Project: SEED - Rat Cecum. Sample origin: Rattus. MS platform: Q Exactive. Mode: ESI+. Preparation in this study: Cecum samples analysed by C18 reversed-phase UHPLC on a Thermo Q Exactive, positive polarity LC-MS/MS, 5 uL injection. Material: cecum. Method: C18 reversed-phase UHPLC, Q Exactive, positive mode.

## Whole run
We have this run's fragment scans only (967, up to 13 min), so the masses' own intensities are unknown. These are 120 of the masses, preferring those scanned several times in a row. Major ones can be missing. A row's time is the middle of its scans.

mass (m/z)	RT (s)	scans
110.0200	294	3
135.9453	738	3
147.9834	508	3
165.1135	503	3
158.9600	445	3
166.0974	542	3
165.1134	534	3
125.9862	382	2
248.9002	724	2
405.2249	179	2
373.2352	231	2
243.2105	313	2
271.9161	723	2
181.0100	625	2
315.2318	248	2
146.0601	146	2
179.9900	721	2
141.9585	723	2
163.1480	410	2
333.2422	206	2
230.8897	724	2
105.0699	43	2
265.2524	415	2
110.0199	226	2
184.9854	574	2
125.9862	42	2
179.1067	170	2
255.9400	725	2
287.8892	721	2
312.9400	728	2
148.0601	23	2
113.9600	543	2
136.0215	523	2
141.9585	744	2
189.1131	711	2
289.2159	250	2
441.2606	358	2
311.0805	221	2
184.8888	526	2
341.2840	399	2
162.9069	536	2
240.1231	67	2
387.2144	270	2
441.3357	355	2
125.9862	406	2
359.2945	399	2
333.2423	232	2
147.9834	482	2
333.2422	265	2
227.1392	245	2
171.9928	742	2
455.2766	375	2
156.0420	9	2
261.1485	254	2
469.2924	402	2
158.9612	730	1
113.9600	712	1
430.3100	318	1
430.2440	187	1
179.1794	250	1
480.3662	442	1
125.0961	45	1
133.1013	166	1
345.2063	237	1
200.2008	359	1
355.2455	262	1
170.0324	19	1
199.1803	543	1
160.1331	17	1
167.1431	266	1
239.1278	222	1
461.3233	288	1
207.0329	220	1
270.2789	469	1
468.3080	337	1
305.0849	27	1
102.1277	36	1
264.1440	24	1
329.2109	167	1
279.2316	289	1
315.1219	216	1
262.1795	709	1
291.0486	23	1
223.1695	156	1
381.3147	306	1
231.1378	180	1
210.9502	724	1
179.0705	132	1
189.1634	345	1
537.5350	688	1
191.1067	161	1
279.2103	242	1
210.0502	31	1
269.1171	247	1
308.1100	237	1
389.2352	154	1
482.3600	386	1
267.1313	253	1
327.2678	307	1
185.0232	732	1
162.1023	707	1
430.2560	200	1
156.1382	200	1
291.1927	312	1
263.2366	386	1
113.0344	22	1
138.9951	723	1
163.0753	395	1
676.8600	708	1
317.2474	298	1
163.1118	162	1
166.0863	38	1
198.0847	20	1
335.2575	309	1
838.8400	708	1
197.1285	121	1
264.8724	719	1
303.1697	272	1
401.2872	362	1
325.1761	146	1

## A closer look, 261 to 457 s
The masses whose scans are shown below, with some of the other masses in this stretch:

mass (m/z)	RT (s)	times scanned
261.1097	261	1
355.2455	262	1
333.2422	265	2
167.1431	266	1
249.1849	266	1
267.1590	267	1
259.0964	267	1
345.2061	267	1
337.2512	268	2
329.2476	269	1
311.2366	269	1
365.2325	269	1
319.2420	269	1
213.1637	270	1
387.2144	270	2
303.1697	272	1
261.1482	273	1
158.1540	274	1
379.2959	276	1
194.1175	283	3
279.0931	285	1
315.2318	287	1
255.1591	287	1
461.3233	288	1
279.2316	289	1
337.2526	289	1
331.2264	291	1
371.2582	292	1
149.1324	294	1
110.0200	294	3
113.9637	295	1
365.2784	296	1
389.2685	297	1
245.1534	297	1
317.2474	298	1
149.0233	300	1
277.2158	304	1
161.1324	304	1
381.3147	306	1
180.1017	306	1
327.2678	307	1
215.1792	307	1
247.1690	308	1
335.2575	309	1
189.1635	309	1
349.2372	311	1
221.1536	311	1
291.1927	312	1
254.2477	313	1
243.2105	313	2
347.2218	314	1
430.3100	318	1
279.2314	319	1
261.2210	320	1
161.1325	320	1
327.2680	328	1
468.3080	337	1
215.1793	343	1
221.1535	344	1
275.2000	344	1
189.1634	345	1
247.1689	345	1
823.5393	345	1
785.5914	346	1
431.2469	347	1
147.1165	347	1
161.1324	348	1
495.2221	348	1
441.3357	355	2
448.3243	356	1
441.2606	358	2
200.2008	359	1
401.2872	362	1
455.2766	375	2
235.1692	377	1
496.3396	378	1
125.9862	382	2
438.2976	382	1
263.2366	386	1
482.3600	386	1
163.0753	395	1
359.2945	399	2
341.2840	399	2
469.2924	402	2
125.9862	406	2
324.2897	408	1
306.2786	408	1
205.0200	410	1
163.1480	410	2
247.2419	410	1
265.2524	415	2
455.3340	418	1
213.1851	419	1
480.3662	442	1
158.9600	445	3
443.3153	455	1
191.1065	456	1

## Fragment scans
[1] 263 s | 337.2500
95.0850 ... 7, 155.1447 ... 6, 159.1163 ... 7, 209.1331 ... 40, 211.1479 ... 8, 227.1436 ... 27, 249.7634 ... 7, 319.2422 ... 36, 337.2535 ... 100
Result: Low-mass fragments fit 159.1163 C12H15+, 95.0850 C7H11+. Formula: undetermined. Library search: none.

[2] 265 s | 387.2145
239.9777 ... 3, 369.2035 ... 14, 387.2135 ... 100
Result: Ion formula C21H32NaO5+; adduct and structure open. This scan alone may not settle the call. Estimated probability 0.92.
Peaks:
- m/z 387.2135 C21H32NaO5+ precursor
- m/z 369.2035 C21H30NaO4+ loss of H2O

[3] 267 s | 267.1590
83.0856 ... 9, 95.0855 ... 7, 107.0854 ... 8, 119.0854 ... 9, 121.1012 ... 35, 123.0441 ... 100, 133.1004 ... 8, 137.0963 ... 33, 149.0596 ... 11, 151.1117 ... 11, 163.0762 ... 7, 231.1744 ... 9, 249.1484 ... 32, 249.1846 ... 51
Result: Likely formula C15H22O4 ([M+H]+, ion C15H23O4+). Estimated probability 0.96.
Peaks:
- m/z 249.1484 C15H21O3+ loss of H2O
- m/z 163.0762 C10H11O2+ loss of C5H12O2
- m/z 151.1117 C10H15O+ loss of C5H8O3
- m/z 149.0596 C9H9O2+ loss of C6H14O2
- m/z 137.0963 C9H13O+ loss of C6H10O3
- m/z 133.1004 C10H13+ loss of C5H10O4
- m/z 123.0441 C7H7O2+ loss of C8H16O2
- m/z 121.1012 C9H13+ loss of C6H10O4
- m/z 119.0854 C9H11+ loss of C6H12O4
- m/z 107.0854 C8H11+ loss of C7H12O4
- m/z 95.0855 C7H11+ loss of C8H12O4
- m/z 83.0856 C6H11+ loss of C9H12O4
Structure candidates for C15H22O4 [M+H]+, most likely first:
- O=C(O)CCCCCCCCc1ccc(O)c(O)c1: 0.22
- O=C(O)CCCCCCCCc1cc(O)cc(O)c1 (in silico): 0.03
- not listed: 0.75

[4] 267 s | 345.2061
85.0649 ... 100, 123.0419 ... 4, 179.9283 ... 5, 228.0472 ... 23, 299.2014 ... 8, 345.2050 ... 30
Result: Ion formula C21H29O4+; adduct and structure open. Estimated probability 1.00.
Peaks:
- m/z 345.2050 C21H29O4+ precursor
- m/z 299.2014 C20H27O2+ loss of CH2O2
- m/z 85.0649 C5H9O+
Structure candidates for C21H28O4 [M+H]+, most likely first:
- CC(=O)C1CCC2C3CCC45OC4C(=O)CCC5(C)C3C(=O)CC12C: 0.12
- not listed: 0.88

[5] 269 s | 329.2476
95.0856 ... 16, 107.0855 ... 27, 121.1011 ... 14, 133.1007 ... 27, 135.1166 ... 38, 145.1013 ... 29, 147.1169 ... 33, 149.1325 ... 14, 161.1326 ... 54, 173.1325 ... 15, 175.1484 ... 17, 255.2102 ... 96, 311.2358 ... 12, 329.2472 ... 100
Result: Ion formula C22H33O2+; adduct and structure open. Estimated probability 1.00. Likely class: Steroids and steroid derivatives.
Peaks:
- m/z 329.2472 C22H33O2+ precursor
- m/z 311.2358 C22H31O+ loss of H2O
- m/z 255.2102 C19H27+ loss of C3H6O2
- m/z 175.1484 C13H19+ loss of C9H14O2
- m/z 173.1325 C13H17+ loss of C9H16O2
- m/z 161.1326 C12H17+ loss of C10H16O2
- m/z 149.1325 C11H17+ loss of C11H16O2
- m/z 147.1169 C11H15+ loss of C11H18O2
- m/z 145.1013 C11H13+ loss of C11H20O2
- m/z 135.1166 C10H15+ loss of C12H18O2
- m/z 133.1007 C10H13+ loss of C12H20O2
- m/z 121.1011 C9H13+
- m/z 107.0855 C8H11+
- m/z 95.0856 C7H11+

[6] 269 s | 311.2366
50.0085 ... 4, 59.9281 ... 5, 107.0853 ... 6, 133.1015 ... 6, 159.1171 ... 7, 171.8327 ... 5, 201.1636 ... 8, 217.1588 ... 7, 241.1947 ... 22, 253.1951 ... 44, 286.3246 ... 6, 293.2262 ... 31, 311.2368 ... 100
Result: Ion formula C22H31O+; adduct and structure open. Estimated probability 0.99.
Peaks:
- m/z 311.2368 C22H31O+ precursor
- m/z 293.2262 C22H29+ loss of H2O
- m/z 253.1951 C19H25+ loss of C3H6O
- m/z 241.1947 C18H25+ loss of C4H6O
- m/z 217.1588 C15H21O+ loss of C7H10
- m/z 201.1636 C15H21+ loss of C7H10O
- m/z 159.1171 C12H15+ loss of C10H16O
- m/z 133.1015 C10H13+ loss of C12H18O
- m/z 107.0853 C8H11+

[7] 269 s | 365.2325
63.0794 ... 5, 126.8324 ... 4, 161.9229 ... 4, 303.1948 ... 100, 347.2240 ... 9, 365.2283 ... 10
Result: Ion formula C21H33O5+; adduct and structure open. Estimated probability 0.90.
Peaks:
- m/z 365.2283 C21H33O5+ precursor
- m/z 303.1948 C19H27O3+ loss of C2H6O2
Structure candidates for C21H32O5 [M+H]+, most likely first:
- CC(O)C1CCC2(O)C3=CC(=O)C4CC(O)C(O)CC4(C)C3CCC12C: 0.33
- CC1(CCC2(C)C3=CCCC(C)(C=O)C3CCC23OCCO3)OCCO1: 0.08
- CC1(C2CCC3(C)C(CCC34OCCO4)C2CO)CC2CCC1C(=O)O2: 0.03
- not listed: 0.56

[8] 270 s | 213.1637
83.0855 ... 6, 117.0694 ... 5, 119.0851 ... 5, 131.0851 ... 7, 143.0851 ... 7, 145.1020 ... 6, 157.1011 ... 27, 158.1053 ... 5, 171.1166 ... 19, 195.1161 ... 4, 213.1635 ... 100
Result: Ion formula C16H21+; adduct and structure open. Estimated probability 1.00.
Peaks:
- m/z 213.1635 C16H21+ precursor
- m/z 171.1166 C13H15+ loss of C3H6
- m/z 157.1011 C12H13+ loss of C4H8
- m/z 145.1020 C11H13+ loss of C5H8
- m/z 143.0851 C11H11+ loss of C5H10
- m/z 131.0851 C10H11+ loss of C6H10
- m/z 119.0851 C9H11+ loss of C7H10
- m/z 117.0694 C9H9+ loss of C7H12
- m/z 83.0855 C6H11+ loss of C10H10

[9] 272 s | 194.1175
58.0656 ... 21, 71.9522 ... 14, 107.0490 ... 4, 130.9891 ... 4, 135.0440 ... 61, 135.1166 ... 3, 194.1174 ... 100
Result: Likely formula C11H16NO2 ([M]+, ion C11H16NO2+). Estimated probability 0.80.
Peaks:
- m/z 194.1174 C11H16NO2+ precursor
- m/z 135.1166 C10H15+ loss of CHNO2
- m/z 135.0440 C8H7O2+ loss of C3H9N
- m/z 107.0490 C7H7O+ loss of C4H9NO
- m/z 58.0656 C3H8N+ loss of C8H8O2
Structure candidates for C11H16NO2 [M]+, most likely first:
- (4-carboxyphenyl)methyl-trimethylazanium, C[N+](C)(C)Cc1ccc(C(=O)O)cc1: 0.48
- (3-carboxyphenyl)methyl-trimethylazanium, C[N+](C)(C)Cc1cccc(C(=O)O)c1: 0.03
- not listed: 0.49

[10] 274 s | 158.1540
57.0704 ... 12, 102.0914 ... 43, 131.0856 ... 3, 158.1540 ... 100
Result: Likely formula C9H19NO ([M+H]+, ion C9H20NO+). Estimated probability 0.98.
Peaks:
- m/z 158.1540 C9H20NO+ precursor
- m/z 102.0914 C5H12NO+ loss of C4H8
- m/z 57.0704 C4H9+ loss of C5H11NO

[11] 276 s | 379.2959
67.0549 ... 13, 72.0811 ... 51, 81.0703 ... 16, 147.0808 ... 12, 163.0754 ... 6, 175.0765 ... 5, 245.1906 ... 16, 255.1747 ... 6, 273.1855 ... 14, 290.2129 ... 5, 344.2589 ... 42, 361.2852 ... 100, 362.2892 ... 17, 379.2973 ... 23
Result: Likely formula C22H38N2O3 ([M+H]+, ion C22H39N2O3+). Estimated probability 0.90.
Peaks:
- m/z 379.2973 C22H39N2O3+ precursor
- m/z 361.2852 C22H37N2O2+ loss of H2O
- m/z 344.2589 C22H34NO2+ loss of H2O + NH3
- m/z 245.1906 C17H25O+ loss of C5H14N2O2
- m/z 163.0754 C10H11O2+
- m/z 147.0808 C10H11O+
- m/z 81.0703 C6H9+
- m/z 72.0811 C4H10N+
- m/z 67.0549 C5H7+

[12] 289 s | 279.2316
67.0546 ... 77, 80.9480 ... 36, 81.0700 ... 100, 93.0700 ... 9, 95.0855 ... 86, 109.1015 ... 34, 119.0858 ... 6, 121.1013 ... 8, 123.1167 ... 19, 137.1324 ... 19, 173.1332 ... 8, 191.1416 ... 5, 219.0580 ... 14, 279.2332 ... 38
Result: Ion formula C18H31O2+; adduct and structure open. Estimated probability 1.00. Likely class: Fatty Acyls.
Peaks:
- m/z 279.2332 C18H31O2+ precursor
- m/z 137.1324 C10H17+ loss of C8H14O2
- m/z 123.1167 C9H15+ loss of C9H16O2
- m/z 121.1013 C9H13+ loss of C9H18O2
- m/z 119.0858 C9H11+ loss of C9H20O2
- m/z 109.1015 C8H13+ loss of C10H18O2
- m/z 95.0855 C7H11+ loss of C11H20O2
- m/z 93.0700 C7H9+ loss of C11H22O2
- m/z 81.0700 C6H9+ loss of C12H22O2
- m/z 67.0546 C5H7+

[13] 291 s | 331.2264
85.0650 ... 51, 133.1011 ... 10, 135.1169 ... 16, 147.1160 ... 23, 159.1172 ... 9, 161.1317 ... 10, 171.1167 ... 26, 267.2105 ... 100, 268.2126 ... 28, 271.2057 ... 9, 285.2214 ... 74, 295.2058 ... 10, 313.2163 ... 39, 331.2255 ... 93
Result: Ion formula C21H31O3+; adduct and structure open. Estimated probability 0.99.
Peaks:
- m/z 331.2255 C21H31O3+ precursor
- m/z 313.2163 C21H29O2+ loss of H2O
- m/z 295.2058 C21H27O+ loss of 2 H2O
- m/z 285.2214 C20H29O+ loss of CH2O2
- m/z 271.2057 C19H27O+ loss of C2H4O2
- m/z 267.2105 C20H27+ loss of CH2O2 + H2O
- m/z 171.1167 C13H15+ loss of C8H16O3
- m/z 161.1317 C12H17+ loss of C9H14O3
- m/z 159.1172 C12H15+ loss of C9H16O3
- m/z 147.1160 C11H15+ loss of C10H16O3
- m/z 135.1169 C10H15+ loss of C11H16O3
- m/z 133.1011 C10H13+ loss of C11H18O3
- m/z 85.0650 C5H9O+

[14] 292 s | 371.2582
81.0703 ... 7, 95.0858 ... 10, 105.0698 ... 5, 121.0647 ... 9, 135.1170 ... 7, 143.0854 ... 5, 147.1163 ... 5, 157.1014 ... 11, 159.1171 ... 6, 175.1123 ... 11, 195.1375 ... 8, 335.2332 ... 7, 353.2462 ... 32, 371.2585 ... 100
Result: Ion formula C24H35O3+; adduct and structure open. Estimated probability 1.00. Likely class: Steroids and steroid derivatives.
Peaks:
- m/z 371.2585 C24H35O3+ precursor
- m/z 353.2462 C24H33O2+ loss of H2O
- m/z 195.1375 C12H19O2+ loss of C12H16O
- m/z 175.1123 C12H15O+ loss of C12H20O2
- m/z 159.1171 C12H15+
- m/z 157.1014 C12H13+
- m/z 147.1163 C11H15+
- m/z 143.0854 C11H11+
- m/z 135.1170 C10H15+
- m/z 121.0647 C8H9O+
- m/z 105.0698 C8H9+
- m/z 95.0858 C7H11+
- m/z 81.0703 C6H9+

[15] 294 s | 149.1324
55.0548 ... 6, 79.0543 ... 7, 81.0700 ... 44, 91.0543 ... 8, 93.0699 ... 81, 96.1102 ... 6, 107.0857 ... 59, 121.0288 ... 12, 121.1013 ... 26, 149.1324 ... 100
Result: Ion formula C11H17+; adduct and structure open. Estimated probability 1.00.
Peaks:
- m/z 149.1324 C11H17+ precursor
- m/z 121.1013 C9H13+ loss of C2H4
- m/z 107.0857 C8H11+ loss of C3H6
- m/z 93.0699 C7H9+ loss of C4H8
- m/z 91.0543 C7H7+ loss of C4H10
- m/z 81.0700 C6H9+ loss of C5H8
- m/z 79.0543 C6H7+ loss of C5H10
- m/z 55.0548 C4H7+ loss of C7H10

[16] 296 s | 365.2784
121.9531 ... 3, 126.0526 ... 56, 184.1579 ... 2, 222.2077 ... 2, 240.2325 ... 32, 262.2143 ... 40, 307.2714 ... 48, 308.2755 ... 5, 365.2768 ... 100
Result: Lauramidopropyl betaine, CCCCCCCCCCCC(=O)NCCC[N+](C)(C)CC(=O)[O-] or a close isomer (C19H38N2O3, [M+Na]+). Estimated probability 0.94. Likely class: Carboxylic acids and derivatives.
Peaks:
- m/z 365.2768 C19H38N2NaO3+ precursor
- m/z 307.2714 C17H36N2NaO+ loss of C2H2O2
- m/z 262.2143 C15H29NNaO+ loss of C4H9NO2
- m/z 240.2325 C15H30NO+ loss of C4H8NNaO2
- m/z 126.0526 C4H9NNaO2+

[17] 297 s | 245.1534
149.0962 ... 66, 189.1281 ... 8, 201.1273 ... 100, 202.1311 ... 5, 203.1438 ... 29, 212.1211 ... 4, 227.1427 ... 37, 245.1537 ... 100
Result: Ion formula C16H21O2+; adduct and structure open. Estimated probability 1.00. Likely class: Benzopyrans.
Peaks:
- m/z 245.1537 C16H21O2+ precursor
- m/z 227.1427 C16H19O+ loss of H2O
- m/z 203.1438 C14H19O+ loss of C2H2O
- m/z 201.1273 C14H17O+ loss of C2H4O
- m/z 189.1281 C13H17O+ loss of C3H4O
- m/z 149.0962 C10H13O+ loss of C6H8O

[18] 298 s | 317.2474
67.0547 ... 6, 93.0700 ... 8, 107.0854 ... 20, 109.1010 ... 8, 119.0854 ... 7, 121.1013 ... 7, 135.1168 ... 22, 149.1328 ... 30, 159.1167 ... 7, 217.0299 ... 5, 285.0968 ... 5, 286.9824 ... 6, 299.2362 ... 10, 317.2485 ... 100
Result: Ion formula C21H33O2+; adduct and structure open. Estimated probability 1.00. Likely class: Steroids and steroid derivatives.
Peaks:
- m/z 317.2485 C21H33O2+ precursor
- m/z 299.2362 C21H31O+ loss of H2O
- m/z 159.1167 C12H15+ loss of C9H18O2
- m/z 149.1328 C11H17+ loss of C10H16O2
- m/z 135.1168 C10H15+ loss of C11H18O2
- m/z 121.1013 C9H13+ loss of C12H20O2
- m/z 119.0854 C9H11+ loss of C12H22O2
- m/z 109.1010 C8H13+
- m/z 107.0854 C8H11+
- m/z 93.0700 C7H9+
- m/z 67.0547 C5H7+
Structure candidates for C21H32O2 [M+H]+, most likely first:
- CC(=O)C1=CCC2C3CCC4CC(O)CCC4(C)C3CCC12C: 0.23
- CC(=O)C1CC(=O)C2C3CCC4CCCCC4(C)C3CCC12C: 0.03
- not listed: 0.74

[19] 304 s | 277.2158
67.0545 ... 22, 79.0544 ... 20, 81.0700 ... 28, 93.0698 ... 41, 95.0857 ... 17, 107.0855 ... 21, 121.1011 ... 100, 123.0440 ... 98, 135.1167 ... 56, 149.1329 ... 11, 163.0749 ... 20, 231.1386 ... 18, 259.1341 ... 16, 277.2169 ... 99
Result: Ion formula C18H29O2+; adduct and structure open. Estimated probability 1.00. Likely class: Fatty Acyls.
Peaks:
- m/z 277.2169 C18H29O2+ precursor
- m/z 163.0749 C10H11O2+ loss of C8H18
- m/z 149.1329 C11H17+ loss of C7H12O2
- m/z 135.1167 C10H15+ loss of C8H14O2
- m/z 123.0440 C7H7O2+ loss of C11H22
- m/z 121.1011 C9H13+ loss of C9H16O2
- m/z 107.0855 C8H11+ loss of C10H18O2
- m/z 95.0857 C7H11+ loss of C11H18O2
- m/z 93.0698 C7H9+ loss of C11H20O2
- m/z 81.0700 C6H9+ loss of C12H20O2
- m/z 79.0544 C6H7+ loss of C12H22O2
- m/z 67.0545 C5H7+

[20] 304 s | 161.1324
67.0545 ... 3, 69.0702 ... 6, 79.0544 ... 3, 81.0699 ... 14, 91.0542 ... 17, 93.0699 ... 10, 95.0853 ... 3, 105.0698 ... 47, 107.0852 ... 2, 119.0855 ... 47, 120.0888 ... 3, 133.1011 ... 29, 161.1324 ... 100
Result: Ion formula C12H17+; adduct and structure open. Estimated probability 0.99.
Peaks:
- m/z 161.1324 C12H17+ precursor
- m/z 133.1011 C10H13+ loss of C2H4
- m/z 119.0855 C9H11+ loss of C3H6
- m/z 107.0852 C8H11+ loss of C4H6
- m/z 105.0698 C8H9+ loss of C4H8
- m/z 95.0853 C7H11+ loss of C5H6
- m/z 93.0699 C7H9+ loss of C5H8
- m/z 91.0542 C7H7+ loss of C5H10
- m/z 81.0699 C6H9+ loss of C6H8
- m/z 79.0544 C6H7+ loss of C6H10
- m/z 69.0702 C5H9+ loss of C7H8
- m/z 67.0545 C5H7+ loss of C7H10

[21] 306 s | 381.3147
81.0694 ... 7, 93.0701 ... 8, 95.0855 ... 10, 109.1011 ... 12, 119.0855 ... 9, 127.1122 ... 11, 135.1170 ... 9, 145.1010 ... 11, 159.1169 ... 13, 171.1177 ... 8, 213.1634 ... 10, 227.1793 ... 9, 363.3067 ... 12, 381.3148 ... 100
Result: Ion formula C27H41O+; adduct and structure open. Estimated probability 1.00. Likely class: Steroids and steroid derivatives.
Peaks:
- m/z 381.3148 C27H41O+ precursor
- m/z 227.1793 C17H23+ loss of C10H18O
- m/z 213.1634 C16H21+ loss of C11H20O
- m/z 171.1177 C13H15+
- m/z 159.1169 C12H15+
- m/z 145.1010 C11H13+
- m/z 135.1170 C10H15+
- m/z 127.1122 C8H15O+
- m/z 119.0855 C9H11+
- m/z 109.1011 C8H13+
- m/z 95.0855 C7H11+
- m/z 93.0701 C7H9+
- m/z 81.0694 C6H9+

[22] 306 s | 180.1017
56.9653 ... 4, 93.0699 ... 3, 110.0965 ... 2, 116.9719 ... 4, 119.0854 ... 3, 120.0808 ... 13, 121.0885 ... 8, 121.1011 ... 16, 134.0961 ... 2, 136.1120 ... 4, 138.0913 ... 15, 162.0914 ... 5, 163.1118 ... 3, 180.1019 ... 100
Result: Ion formula C10H14NO2+; adduct and structure open. Estimated probability 0.99.
Peaks:
- m/z 180.1019 C10H14NO2+ precursor
- m/z 162.0914 C10H12NO+ loss of H2O
- m/z 138.0913 C8H12NO+ loss of C2H2O
- m/z 136.1120 C9H14N+ loss of CO2
- m/z 134.0961 C9H12N+ loss of CH2O2
- m/z 121.1011 C9H13+ loss of CHNO2
- m/z 121.0885 C8H11N+•
- m/z 120.0808 C8H10N+ loss of C2H4O2
- m/z 119.0854 C9H11+ loss of CH3NO2
- m/z 110.0965 C7H12N+ loss of C3H2O2
- m/z 93.0699 C7H9+ loss of C3H5NO2

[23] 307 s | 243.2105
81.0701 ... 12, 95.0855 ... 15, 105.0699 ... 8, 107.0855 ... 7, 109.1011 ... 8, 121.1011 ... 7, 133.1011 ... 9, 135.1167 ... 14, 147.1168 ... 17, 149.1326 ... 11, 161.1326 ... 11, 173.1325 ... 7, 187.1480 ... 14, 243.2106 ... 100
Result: Ion formula C18H27+; adduct and structure open. Estimated probability 1.00.
Peaks:
- m/z 243.2106 C18H27+ precursor
- m/z 187.1480 C14H19+ loss of C4H8
- m/z 173.1325 C13H17+ loss of C5H10
- m/z 161.1326 C12H17+ loss of C6H10
- m/z 149.1326 C11H17+ loss of C7H10
- m/z 147.1168 C11H15+ loss of C7H12
- m/z 135.1167 C10H15+ loss of C8H12
- m/z 133.1011 C10H13+ loss of C8H14
- m/z 121.1011 C9H13+ loss of C9H14
- m/z 109.1011 C8H13+ loss of C10H14
- m/z 107.0855 C8H11+ loss of C10H16
- m/z 105.0699 C8H9+ loss of C10H18
- m/z 95.0855 C7H11+ loss of C11H16
- m/z 81.0701 C6H9+ loss of C12H18

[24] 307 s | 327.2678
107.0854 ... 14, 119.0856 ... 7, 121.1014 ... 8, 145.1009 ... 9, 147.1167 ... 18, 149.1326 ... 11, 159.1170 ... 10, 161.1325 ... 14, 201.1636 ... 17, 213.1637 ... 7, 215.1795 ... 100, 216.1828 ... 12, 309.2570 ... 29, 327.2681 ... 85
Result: Ion formula C23H35O+; adduct and structure open. Estimated probability 1.00. Likely class: Steroids and steroid derivatives.
Peaks:
- m/z 327.2681 C23H35O+ precursor
- m/z 309.2570 C23H33+ loss of H2O
- m/z 215.1795 C16H23+ loss of C7H12O
- m/z 213.1637 C16H21+ loss of C7H14O
- m/z 201.1636 C15H21+ loss of C8H14O
- m/z 161.1325 C12H17+ loss of C11H18O
- m/z 159.1170 C12H15+ loss of C11H20O
- m/z 149.1326 C11H17+ loss of C12H18O
- m/z 147.1167 C11H15+ loss of C12H20O
- m/z 145.1009 C11H13+ loss of C12H22O
- m/z 121.1014 C9H13+
- m/z 119.0856 C9H11+
- m/z 107.0854 C8H11+
Structure candidates for C23H34O [M+H]+, most likely first:
- C=C1C=CCC23CCC4C(CCC5CC(O)CCC54C)C2CCC13: 0.07
- C#CC(C)C1CCC2C3CC=C4CC(O)CCC4(C)C3CCC12C: 0.06
- CC1CC(O)CC2CCC3=C4CCC5CCCCC5C4=CCC3C12: 0.03
- not listed: 0.84

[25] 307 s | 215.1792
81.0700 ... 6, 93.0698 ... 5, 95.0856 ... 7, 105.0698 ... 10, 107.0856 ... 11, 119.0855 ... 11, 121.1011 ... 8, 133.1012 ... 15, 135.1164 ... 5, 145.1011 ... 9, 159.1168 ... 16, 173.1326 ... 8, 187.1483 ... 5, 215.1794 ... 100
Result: Ion formula C16H23+; adduct and structure open. Estimated probability 1.00.
Peaks:
- m/z 215.1794 C16H23+ precursor
- m/z 187.1483 C14H19+ loss of C2H4
- m/z 173.1326 C13H17+ loss of C3H6
- m/z 159.1168 C12H15+ loss of C4H8
- m/z 145.1011 C11H13+ loss of C5H10
- m/z 135.1164 C10H15+ loss of C6H8
- m/z 133.1012 C10H13+ loss of C6H10
- m/z 121.1011 C9H13+ loss of C7H10
- m/z 119.0855 C9H11+ loss of C7H12
- m/z 107.0856 C8H11+ loss of C8H12
- m/z 105.0698 C8H9+ loss of C8H14
- m/z 95.0856 C7H11+ loss of C9H12
- m/z 93.0698 C7H9+ loss of C9H14
- m/z 81.0700 C6H9+ loss of C10H14

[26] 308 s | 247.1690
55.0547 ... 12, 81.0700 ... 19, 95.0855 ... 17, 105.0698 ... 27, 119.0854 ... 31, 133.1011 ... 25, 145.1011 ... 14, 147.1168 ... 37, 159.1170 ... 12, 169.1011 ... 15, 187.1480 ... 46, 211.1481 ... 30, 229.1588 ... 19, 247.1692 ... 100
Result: Ion formula C16H23O2+; adduct and structure open. Estimated probability 1.00.
Peaks:
- m/z 247.1692 C16H23O2+ precursor
- m/z 229.1588 C16H21O+ loss of H2O
- m/z 211.1481 C16H19+ loss of 2 H2O
- m/z 187.1480 C14H19+ loss of C2H4O2
- m/z 169.1011 C13H13+
- m/z 159.1170 C12H15+ loss of C4H8O2
- m/z 147.1168 C11H15+ loss of C5H8O2
- m/z 145.1011 C11H13+ loss of C5H10O2
- m/z 133.1011 C10H13+ loss of C6H10O2
- m/z 119.0854 C9H11+ loss of C7H12O2
- m/z 105.0698 C8H9+ loss of C8H14O2
- m/z 95.0855 C7H11+ loss of C9H12O2
- m/z 81.0700 C6H9+ loss of C10H14O2
- m/z 55.0547 C4H7+ loss of C12H16O2

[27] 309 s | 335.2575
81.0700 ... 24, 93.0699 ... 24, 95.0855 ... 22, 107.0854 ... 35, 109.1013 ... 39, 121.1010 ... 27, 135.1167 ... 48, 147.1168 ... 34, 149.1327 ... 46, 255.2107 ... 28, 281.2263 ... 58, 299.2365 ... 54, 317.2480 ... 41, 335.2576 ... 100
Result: Formula C21H34O3, ion [M+H]+. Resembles 11-Keto-pregnanediol (CC(O)C1CCC2C3CCC4CC(O)CCC4(C)C3C(=O)CC12C) but not peak for peak; possibly an isomer. Class: Steroids and steroid derivatives.
Peaks:
- m/z 335.2576 C21H35O3+ precursor
- m/z 317.2480 C21H33O2+ loss of H2O
- m/z 299.2365 C21H31O+ loss of 2 H2O
- m/z 281.2263 C21H29+ loss of 3 H2O
- m/z 255.2107 C19H27+
- m/z 149.1327 C11H17+ loss of C10H18O3
- m/z 147.1168 C11H15+ loss of C10H20O3
- m/z 135.1167 C10H15+
- m/z 121.1010 C9H13+
- m/z 109.1013 C8H13+
- m/z 107.0854 C8H11+
- m/z 95.0855 C7H11+

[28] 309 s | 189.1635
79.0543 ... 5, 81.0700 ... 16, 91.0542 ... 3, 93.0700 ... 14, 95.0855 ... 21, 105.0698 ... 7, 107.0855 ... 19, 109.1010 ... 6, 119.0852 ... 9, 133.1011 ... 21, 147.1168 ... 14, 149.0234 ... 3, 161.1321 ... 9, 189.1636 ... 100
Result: Ion formula C14H21+; adduct and structure open. Estimated probability 1.00.
Peaks:
- m/z 189.1636 C14H21+ precursor
- m/z 161.1321 C12H17+ loss of C2H4
- m/z 147.1168 C11H15+ loss of C3H6
- m/z 133.1011 C10H13+ loss of C4H8
- m/z 119.0852 C9H11+ loss of C5H10
- m/z 109.1010 C8H13+ loss of C6H8
- m/z 107.0855 C8H11+ loss of C6H10
- m/z 105.0698 C8H9+ loss of C6H12
- m/z 95.0855 C7H11+ loss of C7H10
- m/z 93.0700 C7H9+ loss of C7H12
- m/z 91.0542 C7H7+ loss of C7H14
- m/z 81.0700 C6H9+ loss of C8H12
- m/z 79.0543 C6H7+ loss of C8H14

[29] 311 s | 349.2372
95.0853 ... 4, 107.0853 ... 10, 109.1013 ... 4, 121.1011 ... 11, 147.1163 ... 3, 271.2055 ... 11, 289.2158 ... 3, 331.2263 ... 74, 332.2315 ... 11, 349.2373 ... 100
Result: Likely formula C21H32O4 ([M+H]+, ion C21H33O4+). Estimated probability 0.97. Likely class: Prenol lipids.
Peaks:
- m/z 349.2373 C21H33O4+ precursor
- m/z 331.2263 C21H31O3+ loss of H2O
- m/z 289.2158 C19H29O2+ loss of C2H4O2
- m/z 271.2055 C19H27O+ loss of C2H6O3
- m/z 147.1163 C11H15+
- m/z 121.1011 C9H13+
- m/z 109.1013 C8H13+
- m/z 107.0853 C8H11+
- m/z 95.0853 C7H11+
Structure candidates for C21H32O4 [M+H]+, most likely first:
- Alfadolone, CC12CC(=O)C3C(CCC4CC(O)CCC43C)C1CCC2C(=O)CO: 0.41
- CC(=O)C1(O)CCC2C3CCC4CC(O)CCC4(C)C3C(=O)CC21C: 0.06
- not listed: 0.53

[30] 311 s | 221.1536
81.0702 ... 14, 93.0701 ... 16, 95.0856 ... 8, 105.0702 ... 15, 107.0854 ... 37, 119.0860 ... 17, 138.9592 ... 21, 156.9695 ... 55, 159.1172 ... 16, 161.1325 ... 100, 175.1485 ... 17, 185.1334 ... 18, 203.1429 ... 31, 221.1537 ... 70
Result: Ion formula C14H21O2+; adduct and structure open. Estimated probability 1.00.
Peaks:
- m/z 221.1537 C14H21O2+ precursor
- m/z 203.1429 C14H19O+ loss of H2O
- m/z 185.1334 C14H17+ loss of 2 H2O
- m/z 175.1485 C13H19+ loss of CH2O2
- m/z 161.1325 C12H17+ loss of C2H4O2
- m/z 159.1172 C12H15+ loss of C2H6O2
- m/z 119.0860 C9H11+ loss of C5H10O2
- m/z 107.0854 C8H11+ loss of C6H10O2
- m/z 105.0702 C8H9+ loss of C6H12O2
- m/z 95.0856 C7H11+ loss of C7H10O2
- m/z 93.0701 C7H9+ loss of C7H12O2
- m/z 81.0702 C6H9+ loss of C8H12O2

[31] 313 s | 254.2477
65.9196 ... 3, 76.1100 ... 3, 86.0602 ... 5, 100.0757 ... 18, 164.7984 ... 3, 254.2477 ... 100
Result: Ion formula C16H32NO+; adduct and structure open. Estimated probability 0.99.
Peaks:
- m/z 254.2477 C16H32NO+ precursor
- m/z 100.0757 C5H10NO+ loss of C11H22
- m/z 86.0602 C4H8NO+ loss of C12H24

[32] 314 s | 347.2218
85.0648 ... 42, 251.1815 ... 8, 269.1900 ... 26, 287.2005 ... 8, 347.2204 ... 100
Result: Likely formula C21H30O4 ([M+H]+, ion C21H31O4+). Estimated probability 0.92. Likely class: Steroids and steroid derivatives.
Peaks:
- m/z 347.2204 C21H31O4+ precursor
- m/z 287.2005 C19H27O2+ loss of C2H4O2
- m/z 269.1900 C19H25O+ loss of C2H6O3
- m/z 85.0648 C5H9O+

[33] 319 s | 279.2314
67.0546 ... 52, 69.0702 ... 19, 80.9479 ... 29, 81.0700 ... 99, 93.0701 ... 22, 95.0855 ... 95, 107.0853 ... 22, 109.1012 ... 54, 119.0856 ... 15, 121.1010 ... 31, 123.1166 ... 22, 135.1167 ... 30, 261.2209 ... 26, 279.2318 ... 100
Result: Ion formula C18H31O2+; adduct and structure open. Estimated probability 1.00. Likely class: Fatty Acyls.
Peaks:
- m/z 279.2318 C18H31O2+ precursor
- m/z 261.2209 C18H29O+ loss of H2O
- m/z 135.1167 C10H15+ loss of C8H16O2
- m/z 123.1166 C9H15+ loss of C9H16O2
- m/z 121.1010 C9H13+ loss of C9H18O2
- m/z 119.0856 C9H11+ loss of C9H20O2
- m/z 109.1012 C8H13+ loss of C10H18O2
- m/z 107.0853 C8H11+ loss of C10H20O2
- m/z 95.0855 C7H11+ loss of C11H20O2
- m/z 93.0701 C7H9+ loss of C11H22O2
- m/z 81.0700 C6H9+ loss of C12H22O2
- m/z 69.0702 C5H9+
- m/z 67.0546 C5H7+

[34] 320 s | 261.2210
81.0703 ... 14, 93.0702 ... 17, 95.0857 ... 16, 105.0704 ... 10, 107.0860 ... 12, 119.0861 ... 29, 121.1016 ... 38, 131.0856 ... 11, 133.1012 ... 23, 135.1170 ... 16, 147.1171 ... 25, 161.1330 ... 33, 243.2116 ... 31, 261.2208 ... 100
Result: Ion formula C18H29O+; adduct and structure open. Estimated probability 1.00.
Peaks:
- m/z 261.2208 C18H29O+ precursor
- m/z 243.2116 C18H27+ loss of H2O
- m/z 161.1330 C12H17+ loss of C6H12O
- m/z 147.1171 C11H15+ loss of C7H14O
- m/z 135.1170 C10H15+ loss of C8H14O
- m/z 133.1012 C10H13+ loss of C8H16O
- m/z 131.0856 C10H11+ loss of C8H18O
- m/z 121.1016 C9H13+ loss of C9H16O
- m/z 119.0861 C9H11+ loss of C9H18O
- m/z 107.0860 C8H11+ loss of C10H18O
- m/z 105.0704 C8H9+ loss of C10H20O
- m/z 95.0857 C7H11+ loss of C11H18O
- m/z 93.0702 C7H9+ loss of C11H20O
- m/z 81.0703 C6H9+ loss of C12H20O

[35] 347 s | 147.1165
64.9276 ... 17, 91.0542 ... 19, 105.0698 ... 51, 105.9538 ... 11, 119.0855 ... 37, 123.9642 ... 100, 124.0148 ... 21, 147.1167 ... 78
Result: Ion formula probably C11H15+.

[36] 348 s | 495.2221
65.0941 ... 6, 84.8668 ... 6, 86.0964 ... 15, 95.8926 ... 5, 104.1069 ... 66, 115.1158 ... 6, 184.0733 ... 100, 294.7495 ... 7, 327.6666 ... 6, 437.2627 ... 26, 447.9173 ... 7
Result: Low-mass fragments fit 104.1069 C5H14NO+, 86.0964 C5H12N+. Formula: undetermined. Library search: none.

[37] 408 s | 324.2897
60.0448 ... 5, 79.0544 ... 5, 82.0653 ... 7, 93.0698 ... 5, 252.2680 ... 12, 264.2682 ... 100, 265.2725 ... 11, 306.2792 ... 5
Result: Lipid Cer 18:1;O2/2:0 (C20H39NO3, [M+H-H2O]+), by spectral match. Class: ceramide.
Peaks:
- m/z 306.2792 C20H36NO+ loss of H2O
- m/z 264.2682 C18H34N+ loss of C2H4O2
- m/z 252.2680 C17H34N+ loss of C3H4O2
- m/z 93.0698 C7H9+
- m/z 79.0544 C6H7+
- m/z 60.0448 C2H6NO+

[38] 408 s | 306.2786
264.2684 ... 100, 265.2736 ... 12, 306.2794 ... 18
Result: Elutes with scan 37, and the two masses fit one molecule, C20H39NO3, as [M+H-H2O]+ there and [M+H-2H2O]+ here. So this ion is probably C20H36NO+.
Peaks:
- m/z 306.2794 C20H36NO+ precursor
- m/z 264.2684 C18H34N+ loss of C2H2O

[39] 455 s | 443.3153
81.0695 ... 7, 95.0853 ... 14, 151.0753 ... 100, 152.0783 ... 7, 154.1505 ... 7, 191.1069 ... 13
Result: Ion formula C28H43O4+; adduct and structure open. Estimated probability 1.00.
Peaks:
- m/z 191.1069 C12H15O2+
- m/z 151.0753 C9H11O2+
- m/z 95.0853 C7H11+
- m/z 81.0695 C6H9+

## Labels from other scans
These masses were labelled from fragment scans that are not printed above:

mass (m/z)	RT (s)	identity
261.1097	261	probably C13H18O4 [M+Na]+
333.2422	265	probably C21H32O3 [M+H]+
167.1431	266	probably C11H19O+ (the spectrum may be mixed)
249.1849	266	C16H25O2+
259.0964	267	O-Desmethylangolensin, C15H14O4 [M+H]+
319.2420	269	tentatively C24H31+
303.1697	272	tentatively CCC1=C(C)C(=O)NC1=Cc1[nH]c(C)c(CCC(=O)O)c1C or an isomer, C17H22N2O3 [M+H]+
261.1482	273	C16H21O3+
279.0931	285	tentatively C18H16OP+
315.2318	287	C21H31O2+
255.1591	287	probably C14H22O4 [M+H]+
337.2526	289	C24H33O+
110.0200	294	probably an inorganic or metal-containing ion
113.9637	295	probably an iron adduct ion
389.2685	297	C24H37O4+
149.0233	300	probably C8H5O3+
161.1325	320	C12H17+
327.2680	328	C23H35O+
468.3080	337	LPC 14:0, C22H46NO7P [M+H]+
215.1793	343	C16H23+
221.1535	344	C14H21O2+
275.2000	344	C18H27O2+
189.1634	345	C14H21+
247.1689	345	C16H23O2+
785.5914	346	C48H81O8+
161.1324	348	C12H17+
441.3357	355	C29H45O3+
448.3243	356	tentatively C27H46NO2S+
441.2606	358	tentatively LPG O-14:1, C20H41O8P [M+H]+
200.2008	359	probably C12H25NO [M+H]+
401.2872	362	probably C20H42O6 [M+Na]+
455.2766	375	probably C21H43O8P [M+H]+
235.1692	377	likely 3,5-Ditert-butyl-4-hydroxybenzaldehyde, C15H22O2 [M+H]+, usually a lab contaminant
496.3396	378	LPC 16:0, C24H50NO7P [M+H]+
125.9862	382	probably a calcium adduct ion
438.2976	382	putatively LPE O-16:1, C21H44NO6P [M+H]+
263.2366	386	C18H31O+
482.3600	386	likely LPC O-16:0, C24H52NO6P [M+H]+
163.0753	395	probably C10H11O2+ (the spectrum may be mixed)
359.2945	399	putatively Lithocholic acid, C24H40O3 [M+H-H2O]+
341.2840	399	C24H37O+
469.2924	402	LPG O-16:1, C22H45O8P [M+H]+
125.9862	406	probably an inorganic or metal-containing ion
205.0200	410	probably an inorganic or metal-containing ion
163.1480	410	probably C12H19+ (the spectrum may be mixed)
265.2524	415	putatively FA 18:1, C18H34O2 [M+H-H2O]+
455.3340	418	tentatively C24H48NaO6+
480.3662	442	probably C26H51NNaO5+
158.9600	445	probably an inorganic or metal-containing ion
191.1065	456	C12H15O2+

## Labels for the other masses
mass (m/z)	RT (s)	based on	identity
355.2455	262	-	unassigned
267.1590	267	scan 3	probably C15H22O4 [M+H]+
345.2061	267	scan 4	C21H29O4+
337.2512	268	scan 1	unassigned
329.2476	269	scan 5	C22H33O2+
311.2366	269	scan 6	C22H31O+
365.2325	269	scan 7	C21H33O5+
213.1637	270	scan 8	C16H21+
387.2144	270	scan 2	probably C21H32NaO5+
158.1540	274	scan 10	probably C9H19NO [M+H]+
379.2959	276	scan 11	probably C22H38N2O3 [M+H]+
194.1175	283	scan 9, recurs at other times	probably C11H16NO2 [M]+ (perhaps background, or a peak's tail)
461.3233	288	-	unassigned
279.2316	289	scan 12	C18H31O2+
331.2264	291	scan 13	C21H31O3+
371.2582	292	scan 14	C24H35O3+
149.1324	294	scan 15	C11H17+
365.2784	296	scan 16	Lauramidopropyl betaine or an isomer, C19H38N2O3 [M+Na]+, usually a lab contaminant
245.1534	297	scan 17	C16H21O2+
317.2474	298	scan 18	C21H33O2+
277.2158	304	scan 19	C18H29O2+
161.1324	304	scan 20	C12H17+
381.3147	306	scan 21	C27H41O+
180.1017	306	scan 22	C10H14NO2+
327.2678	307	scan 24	C23H35O+
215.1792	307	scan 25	C16H23+
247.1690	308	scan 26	C16H23O2+
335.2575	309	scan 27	tentatively 11-Keto-pregnanediol or an isomer, C21H34O3 [M+H]+
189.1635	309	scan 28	C14H21+
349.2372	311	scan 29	probably C21H32O4 [M+H]+
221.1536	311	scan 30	C14H21O2+
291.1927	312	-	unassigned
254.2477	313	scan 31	C16H32NO+
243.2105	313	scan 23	C18H27+
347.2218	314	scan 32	probably C21H30O4 [M+H]+
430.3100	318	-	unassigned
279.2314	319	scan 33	C18H31O2+
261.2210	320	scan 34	C18H29O+
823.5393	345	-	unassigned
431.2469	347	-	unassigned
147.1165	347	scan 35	tentatively C11H15+
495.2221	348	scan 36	unassigned
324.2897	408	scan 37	putatively Cer 18:1;O2/2:0, C20H39NO3 [M+H-H2O]+
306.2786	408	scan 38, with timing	probably [M+H-2H2O]+ of the molecule that gives 324.2897 (putatively Cer 18:1;O2/2:0)
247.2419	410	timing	probably [M+H-2H2O]+ of the molecule that gives 265.2524 (putatively FA 18:1)
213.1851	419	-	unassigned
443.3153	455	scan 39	C28H43O4+

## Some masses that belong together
- At 408 s, 2 masses probably come from one molecule, putatively Cer 18:1;O2/2:0 (C20H39NO3): 324.2897 [M+H-H2O]+ and 306.2786 [M+H-2H2O]+.
- At 415 s, 2 masses probably come from one molecule, putatively FA 18:1 (C18H34O2): 265.2524 [M+H-H2O]+ and 247.2419 [M+H-2H2O]+.